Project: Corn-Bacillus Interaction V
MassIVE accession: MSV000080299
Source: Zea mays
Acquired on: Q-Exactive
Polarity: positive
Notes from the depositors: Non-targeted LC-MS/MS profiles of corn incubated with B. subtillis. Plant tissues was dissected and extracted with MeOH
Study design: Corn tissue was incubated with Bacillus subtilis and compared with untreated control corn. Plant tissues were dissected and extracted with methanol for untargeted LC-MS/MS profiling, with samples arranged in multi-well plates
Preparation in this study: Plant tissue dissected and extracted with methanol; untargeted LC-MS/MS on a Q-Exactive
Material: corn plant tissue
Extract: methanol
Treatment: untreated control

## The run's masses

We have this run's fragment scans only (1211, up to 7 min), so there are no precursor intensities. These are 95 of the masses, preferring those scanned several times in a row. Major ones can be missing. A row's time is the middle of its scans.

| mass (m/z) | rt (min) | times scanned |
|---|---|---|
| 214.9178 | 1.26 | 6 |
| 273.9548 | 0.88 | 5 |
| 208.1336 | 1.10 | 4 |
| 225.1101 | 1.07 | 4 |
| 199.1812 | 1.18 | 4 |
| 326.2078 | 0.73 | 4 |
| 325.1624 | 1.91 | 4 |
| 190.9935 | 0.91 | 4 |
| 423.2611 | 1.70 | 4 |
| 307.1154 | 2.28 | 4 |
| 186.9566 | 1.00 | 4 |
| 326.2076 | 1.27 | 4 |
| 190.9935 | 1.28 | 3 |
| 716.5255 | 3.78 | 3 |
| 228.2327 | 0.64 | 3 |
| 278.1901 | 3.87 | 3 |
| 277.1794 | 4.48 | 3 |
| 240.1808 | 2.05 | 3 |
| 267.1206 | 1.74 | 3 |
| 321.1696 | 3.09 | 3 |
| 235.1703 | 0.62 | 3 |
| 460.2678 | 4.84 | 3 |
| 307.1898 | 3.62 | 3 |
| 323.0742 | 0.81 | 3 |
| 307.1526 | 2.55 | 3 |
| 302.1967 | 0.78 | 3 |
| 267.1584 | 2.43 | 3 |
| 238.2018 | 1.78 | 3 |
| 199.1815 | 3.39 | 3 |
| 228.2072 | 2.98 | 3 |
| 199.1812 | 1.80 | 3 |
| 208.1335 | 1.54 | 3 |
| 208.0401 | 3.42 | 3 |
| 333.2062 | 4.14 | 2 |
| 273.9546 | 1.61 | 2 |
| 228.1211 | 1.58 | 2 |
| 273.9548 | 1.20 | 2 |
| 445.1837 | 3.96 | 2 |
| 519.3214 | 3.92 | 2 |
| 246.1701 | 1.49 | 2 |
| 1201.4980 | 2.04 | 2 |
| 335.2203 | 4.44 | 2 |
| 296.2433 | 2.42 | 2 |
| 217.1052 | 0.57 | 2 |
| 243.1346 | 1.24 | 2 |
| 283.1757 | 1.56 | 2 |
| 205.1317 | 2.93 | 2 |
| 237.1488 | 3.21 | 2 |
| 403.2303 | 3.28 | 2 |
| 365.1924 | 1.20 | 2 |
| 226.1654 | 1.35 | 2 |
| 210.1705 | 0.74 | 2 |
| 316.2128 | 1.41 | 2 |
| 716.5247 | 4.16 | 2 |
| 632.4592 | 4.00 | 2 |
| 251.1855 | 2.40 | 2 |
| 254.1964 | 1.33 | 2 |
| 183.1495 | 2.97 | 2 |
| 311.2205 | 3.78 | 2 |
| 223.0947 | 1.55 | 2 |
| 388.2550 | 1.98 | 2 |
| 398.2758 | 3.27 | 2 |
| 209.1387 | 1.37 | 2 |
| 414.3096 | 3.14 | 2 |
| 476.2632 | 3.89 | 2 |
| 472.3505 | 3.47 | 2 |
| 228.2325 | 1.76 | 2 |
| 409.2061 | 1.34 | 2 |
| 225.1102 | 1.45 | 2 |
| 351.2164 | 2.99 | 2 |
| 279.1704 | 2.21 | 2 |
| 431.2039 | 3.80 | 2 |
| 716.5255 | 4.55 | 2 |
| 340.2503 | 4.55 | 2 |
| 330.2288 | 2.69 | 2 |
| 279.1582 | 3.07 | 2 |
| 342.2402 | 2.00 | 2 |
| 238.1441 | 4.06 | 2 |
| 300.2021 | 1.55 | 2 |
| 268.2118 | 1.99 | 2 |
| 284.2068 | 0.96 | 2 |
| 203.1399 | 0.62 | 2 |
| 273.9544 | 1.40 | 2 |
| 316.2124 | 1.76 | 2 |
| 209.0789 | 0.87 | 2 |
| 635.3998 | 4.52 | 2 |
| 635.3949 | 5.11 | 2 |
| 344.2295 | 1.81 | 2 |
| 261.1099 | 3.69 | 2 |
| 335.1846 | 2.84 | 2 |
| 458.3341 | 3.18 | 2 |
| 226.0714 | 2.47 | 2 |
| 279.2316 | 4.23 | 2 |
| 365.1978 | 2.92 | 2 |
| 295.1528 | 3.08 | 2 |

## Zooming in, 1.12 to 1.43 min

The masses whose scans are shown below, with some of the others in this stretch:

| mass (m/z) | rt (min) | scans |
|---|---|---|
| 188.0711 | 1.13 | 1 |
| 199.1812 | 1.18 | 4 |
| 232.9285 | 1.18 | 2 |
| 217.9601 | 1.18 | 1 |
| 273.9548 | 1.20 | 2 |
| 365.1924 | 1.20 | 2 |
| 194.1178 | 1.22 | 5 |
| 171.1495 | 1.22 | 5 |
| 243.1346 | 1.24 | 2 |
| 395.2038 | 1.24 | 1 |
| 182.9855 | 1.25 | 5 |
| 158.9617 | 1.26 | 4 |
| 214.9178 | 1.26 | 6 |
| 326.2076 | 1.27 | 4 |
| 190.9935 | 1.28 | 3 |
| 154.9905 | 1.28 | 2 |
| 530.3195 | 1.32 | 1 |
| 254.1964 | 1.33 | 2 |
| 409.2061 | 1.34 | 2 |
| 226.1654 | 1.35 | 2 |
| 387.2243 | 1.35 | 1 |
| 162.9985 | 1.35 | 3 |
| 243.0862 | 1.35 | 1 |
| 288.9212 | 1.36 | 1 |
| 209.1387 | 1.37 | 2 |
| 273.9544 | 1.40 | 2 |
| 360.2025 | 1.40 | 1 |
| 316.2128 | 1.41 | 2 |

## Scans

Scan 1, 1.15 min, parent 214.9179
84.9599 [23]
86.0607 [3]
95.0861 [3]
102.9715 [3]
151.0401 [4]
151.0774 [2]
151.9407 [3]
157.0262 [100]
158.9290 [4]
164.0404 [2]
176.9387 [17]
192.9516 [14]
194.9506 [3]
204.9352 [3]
Likely inorganic or metal-containing ion. Estimated probability 0.80.

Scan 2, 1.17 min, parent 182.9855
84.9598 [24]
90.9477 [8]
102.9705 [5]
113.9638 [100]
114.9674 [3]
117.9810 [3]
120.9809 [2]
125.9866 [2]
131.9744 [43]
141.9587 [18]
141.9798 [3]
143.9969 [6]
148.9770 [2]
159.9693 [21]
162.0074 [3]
Likely inorganic or metal-containing ion. Estimated probability 0.80.

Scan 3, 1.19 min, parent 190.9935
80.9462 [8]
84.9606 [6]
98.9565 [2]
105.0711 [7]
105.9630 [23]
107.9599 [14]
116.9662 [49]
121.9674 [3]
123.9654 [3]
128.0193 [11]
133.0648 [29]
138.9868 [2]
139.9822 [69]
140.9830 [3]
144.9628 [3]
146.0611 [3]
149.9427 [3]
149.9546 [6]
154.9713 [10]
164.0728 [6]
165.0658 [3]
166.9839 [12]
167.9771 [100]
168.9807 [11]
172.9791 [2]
Likely inorganic or metal-containing ion. Estimated probability 0.80.

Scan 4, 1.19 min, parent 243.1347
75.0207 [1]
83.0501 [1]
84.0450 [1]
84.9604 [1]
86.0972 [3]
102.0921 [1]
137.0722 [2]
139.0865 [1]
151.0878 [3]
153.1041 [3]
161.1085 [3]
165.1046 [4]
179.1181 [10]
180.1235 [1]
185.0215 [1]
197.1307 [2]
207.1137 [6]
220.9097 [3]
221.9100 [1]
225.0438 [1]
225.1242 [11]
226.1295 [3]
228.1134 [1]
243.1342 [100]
Best ion formula, uncertain: C11H19N2O4+. A better scan would help confirm this. Estimated probability 0.77.
Fragment ions:
  243.1342 = precursor
  225.1242 = C11H17N2O3+ (loss of H2O)
  207.1137 = C11H15N2O2+ (loss of 2 H2O)
  179.1181 = C10H15N2O+ (loss of CH2O2 + H2O)
  139.0865 = C7H11N2O+ (loss of C4H8O3)
  102.0921 = C5H12NO+ (loss of C6H7NO3)
  86.0972 = C5H12N+ (loss of C6H7NO4)
  84.0450 = C4H6NO+ (loss of C7H13NO3)
  83.0501 = C5H7O+ (loss of C6H12N2O3)

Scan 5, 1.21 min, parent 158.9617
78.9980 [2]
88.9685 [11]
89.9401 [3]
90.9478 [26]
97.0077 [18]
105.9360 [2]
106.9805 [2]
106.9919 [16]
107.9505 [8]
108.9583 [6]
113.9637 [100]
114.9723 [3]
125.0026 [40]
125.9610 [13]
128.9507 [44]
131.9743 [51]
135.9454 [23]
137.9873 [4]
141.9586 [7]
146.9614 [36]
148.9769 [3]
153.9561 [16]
Likely salt cluster ion. Estimated probability 0.80.

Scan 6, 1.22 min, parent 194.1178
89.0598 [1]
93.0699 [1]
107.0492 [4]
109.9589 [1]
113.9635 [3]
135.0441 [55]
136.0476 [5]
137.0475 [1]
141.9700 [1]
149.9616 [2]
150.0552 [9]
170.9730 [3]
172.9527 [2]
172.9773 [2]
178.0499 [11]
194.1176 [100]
C11H16NO2+; most likely C11H15NO2 as [M+H]+. No structure assigned. Estimated probability 0.73.
Fragment ions:
  194.1176 = precursor
  150.0552 = C8H8NO2+ (loss of C3H8)
  135.0441 = C8H7O2+ (loss of C3H9N)
  107.0492 = C7H7O+ (loss of C4H9NO)

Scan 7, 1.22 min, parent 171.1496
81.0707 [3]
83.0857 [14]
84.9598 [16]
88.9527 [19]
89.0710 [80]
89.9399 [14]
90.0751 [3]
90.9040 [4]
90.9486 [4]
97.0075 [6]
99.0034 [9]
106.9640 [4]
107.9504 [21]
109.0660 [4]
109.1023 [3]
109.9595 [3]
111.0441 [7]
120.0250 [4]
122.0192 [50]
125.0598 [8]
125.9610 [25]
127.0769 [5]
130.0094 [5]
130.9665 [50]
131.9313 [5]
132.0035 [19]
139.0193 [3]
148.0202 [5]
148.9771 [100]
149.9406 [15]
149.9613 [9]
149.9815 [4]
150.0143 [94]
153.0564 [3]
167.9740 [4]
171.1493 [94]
Best ion formula, uncertain: C9H19N2O+. A better scan would help confirm this. Some main peaks are unassigned, so the spectrum may be mixed.

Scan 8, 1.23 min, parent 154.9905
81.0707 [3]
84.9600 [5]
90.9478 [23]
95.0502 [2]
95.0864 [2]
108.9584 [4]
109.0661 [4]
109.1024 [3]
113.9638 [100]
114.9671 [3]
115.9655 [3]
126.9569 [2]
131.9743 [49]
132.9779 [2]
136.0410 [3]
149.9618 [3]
Likely iron adduct ion: FeC4H7N2O+. Estimated probability 0.92.

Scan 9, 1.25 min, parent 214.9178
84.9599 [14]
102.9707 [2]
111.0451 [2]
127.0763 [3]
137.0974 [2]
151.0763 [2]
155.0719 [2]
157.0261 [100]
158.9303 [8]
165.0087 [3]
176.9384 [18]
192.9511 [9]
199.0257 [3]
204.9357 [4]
Likely inorganic or metal-containing ion. Estimated probability 0.80.

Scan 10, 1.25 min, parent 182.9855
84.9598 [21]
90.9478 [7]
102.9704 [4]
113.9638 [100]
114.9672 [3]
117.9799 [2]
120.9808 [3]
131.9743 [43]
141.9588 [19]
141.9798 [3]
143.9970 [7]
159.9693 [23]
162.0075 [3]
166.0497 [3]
Likely inorganic or metal-containing ion. Estimated probability 0.80.

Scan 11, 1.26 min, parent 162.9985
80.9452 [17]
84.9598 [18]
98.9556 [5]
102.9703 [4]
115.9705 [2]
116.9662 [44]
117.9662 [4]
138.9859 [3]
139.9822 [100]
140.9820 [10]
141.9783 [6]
Likely inorganic or metal-containing ion. Estimated probability 0.80.

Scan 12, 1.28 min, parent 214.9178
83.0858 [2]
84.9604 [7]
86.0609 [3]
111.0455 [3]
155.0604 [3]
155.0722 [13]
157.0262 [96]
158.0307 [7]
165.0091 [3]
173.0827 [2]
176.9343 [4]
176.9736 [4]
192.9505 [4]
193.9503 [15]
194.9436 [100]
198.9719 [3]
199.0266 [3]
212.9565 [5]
Likely inorganic or metal-containing ion. A better scan would help confirm this. Estimated probability 0.78.

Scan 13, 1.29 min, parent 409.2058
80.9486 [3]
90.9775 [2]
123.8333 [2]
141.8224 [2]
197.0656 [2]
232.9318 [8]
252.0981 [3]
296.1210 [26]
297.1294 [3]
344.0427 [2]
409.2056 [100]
Best ion formula, uncertain: C17H30N4NaO6+. Estimated probability 0.67.
Fragment ions:
  409.2056 = precursor
  296.1210 = C11H19N3NaO5+ (loss of C6H11NO)
  252.0981 = C11H14N3O4+

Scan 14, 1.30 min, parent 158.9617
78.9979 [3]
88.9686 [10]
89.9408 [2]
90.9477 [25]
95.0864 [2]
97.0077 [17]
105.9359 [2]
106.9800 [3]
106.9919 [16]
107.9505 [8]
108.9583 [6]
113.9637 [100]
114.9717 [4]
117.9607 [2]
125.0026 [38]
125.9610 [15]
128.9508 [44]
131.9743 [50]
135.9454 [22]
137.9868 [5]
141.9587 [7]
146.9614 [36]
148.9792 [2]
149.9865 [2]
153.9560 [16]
Likely salt cluster ion. Estimated probability 0.80.

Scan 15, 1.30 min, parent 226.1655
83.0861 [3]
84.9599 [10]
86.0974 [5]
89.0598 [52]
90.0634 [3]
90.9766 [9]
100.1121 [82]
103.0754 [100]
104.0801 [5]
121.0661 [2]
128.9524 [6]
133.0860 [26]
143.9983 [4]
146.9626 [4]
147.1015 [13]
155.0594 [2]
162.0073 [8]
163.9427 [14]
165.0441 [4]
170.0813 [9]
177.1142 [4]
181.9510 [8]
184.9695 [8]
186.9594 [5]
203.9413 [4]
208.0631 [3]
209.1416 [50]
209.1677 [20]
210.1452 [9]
Ion formula C9H24NO5+; adduct and structure open. A better scan would help confirm this. Estimated probability 0.98.
Fragment ions:
  147.1015 = C7H15O3+
  133.0860 = C6H13O3+
  103.0754 = C5H11O2+
  89.0598 = C4H9O2+

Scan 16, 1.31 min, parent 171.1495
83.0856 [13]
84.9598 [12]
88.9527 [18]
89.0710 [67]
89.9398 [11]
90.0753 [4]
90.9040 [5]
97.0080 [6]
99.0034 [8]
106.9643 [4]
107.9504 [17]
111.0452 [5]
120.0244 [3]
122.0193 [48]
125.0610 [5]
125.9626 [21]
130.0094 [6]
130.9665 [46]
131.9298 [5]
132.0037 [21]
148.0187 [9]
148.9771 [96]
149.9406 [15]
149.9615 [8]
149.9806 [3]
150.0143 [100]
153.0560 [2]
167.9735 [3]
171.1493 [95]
Best ion formula, uncertain: C9H19N2O+. A better scan would help confirm this. Some main peaks are unassigned, so the spectrum may be mixed.

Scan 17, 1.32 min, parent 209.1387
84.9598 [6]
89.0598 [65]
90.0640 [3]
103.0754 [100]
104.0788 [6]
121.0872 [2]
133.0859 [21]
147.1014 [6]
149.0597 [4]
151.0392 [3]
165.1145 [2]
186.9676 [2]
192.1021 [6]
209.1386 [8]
[M+H]+ of C9H20O5, probably COCCOCCOCCOCCO. Estimated probability 0.82. Likely class: Organooxygen compounds.
Chance of each structure for C9H20O5 [M+H]+:
  0.82 COCCOCCOCCOCCO
  0.18 other
Fragment ions:
  209.1386 = precursor
  147.1014 = C7H15O3+ from *CCOCCOCCOC
  133.0859 = C6H13O3+ (loss of C3H8O2)
  103.0754 = C5H11O2+ from *CCOCCOC
  89.0598 = C4H9O2+ (loss of C5H12O3)

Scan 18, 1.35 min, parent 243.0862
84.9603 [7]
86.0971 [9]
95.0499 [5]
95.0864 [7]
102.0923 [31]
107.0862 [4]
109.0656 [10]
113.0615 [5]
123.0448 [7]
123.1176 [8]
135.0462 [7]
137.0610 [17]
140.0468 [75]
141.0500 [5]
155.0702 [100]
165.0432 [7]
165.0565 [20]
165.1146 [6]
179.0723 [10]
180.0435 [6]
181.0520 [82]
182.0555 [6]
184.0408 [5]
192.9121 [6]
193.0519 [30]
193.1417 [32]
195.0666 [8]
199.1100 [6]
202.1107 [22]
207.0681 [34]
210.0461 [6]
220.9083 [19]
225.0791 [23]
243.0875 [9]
Ion formula C11H15O6+; adduct and structure open. A better scan would help confirm this.

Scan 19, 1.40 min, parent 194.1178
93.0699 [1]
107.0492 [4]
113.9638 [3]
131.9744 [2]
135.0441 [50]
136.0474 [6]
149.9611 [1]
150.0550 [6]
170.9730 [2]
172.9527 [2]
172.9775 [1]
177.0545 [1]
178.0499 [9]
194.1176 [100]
Ion formula C11H16NO2+; adduct and structure open. Estimated probability 0.98.
Fragment ions:
  194.1176 = precursor
  150.0550 = C8H8NO2+ (loss of C3H8)
  135.0441 = C8H7O2+ (loss of C3H9N)
  107.0492 = C7H7O+ (loss of C4H9NO)

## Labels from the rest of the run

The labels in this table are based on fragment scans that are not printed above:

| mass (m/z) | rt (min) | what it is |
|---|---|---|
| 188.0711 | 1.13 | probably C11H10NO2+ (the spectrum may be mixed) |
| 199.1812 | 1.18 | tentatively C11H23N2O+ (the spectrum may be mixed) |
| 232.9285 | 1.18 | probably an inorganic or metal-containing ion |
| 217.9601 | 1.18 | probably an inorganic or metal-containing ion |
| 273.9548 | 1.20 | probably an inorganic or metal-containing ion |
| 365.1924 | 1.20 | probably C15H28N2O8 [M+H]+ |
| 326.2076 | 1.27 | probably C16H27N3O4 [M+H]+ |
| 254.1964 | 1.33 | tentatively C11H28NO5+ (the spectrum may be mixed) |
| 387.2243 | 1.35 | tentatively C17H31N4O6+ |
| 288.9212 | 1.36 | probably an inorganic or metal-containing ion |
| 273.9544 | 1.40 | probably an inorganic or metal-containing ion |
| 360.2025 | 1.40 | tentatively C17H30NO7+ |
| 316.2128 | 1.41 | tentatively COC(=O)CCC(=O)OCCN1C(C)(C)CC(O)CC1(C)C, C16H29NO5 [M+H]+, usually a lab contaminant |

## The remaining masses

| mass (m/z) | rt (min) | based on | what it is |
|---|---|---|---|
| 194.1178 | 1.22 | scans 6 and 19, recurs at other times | probably C11H15NO2 [M+H]+ (perhaps background, or a peak's tail) |
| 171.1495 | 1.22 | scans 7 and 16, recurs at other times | tentatively C9H19N2O+ (the spectrum may be mixed) (perhaps background, or a peak's tail) |
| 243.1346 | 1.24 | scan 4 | tentatively C11H19N2O4+ |
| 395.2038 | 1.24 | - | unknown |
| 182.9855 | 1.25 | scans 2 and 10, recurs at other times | probably an inorganic or metal-containing ion (perhaps background, or a peak's tail) |
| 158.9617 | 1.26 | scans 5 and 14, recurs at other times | probably a salt cluster ion (perhaps background, or a peak's tail) |
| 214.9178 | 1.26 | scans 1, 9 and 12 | probably an inorganic or metal-containing ion |
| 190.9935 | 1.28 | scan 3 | probably an inorganic or metal-containing ion |
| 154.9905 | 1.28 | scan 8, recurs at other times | probably an iron adduct ion (perhaps background, or a peak's tail) |
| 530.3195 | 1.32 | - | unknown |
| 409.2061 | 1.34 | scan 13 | tentatively C17H30N4NaO6+ |
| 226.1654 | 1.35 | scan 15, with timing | probably [M+NH4]+ of the molecule that gives 209.1387 (likely COCCOCCOCCOCCO), usually a lab contaminant |
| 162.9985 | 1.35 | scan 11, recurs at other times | probably an inorganic or metal-containing ion (perhaps background, or a peak's tail) |
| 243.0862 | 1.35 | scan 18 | probably C11H15O6+ |
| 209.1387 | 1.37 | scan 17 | likely COCCOCCOCCOCCO, C9H20O5 [M+H]+, usually a lab contaminant |

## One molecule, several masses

- At 1.37 min, 2 masses probably come from one molecule, likely COCCOCCOCCOCCO (C9H20O5), usually a lab contaminant: 209.1387 [M+H]+ and 226.1654 [M+NH4]+.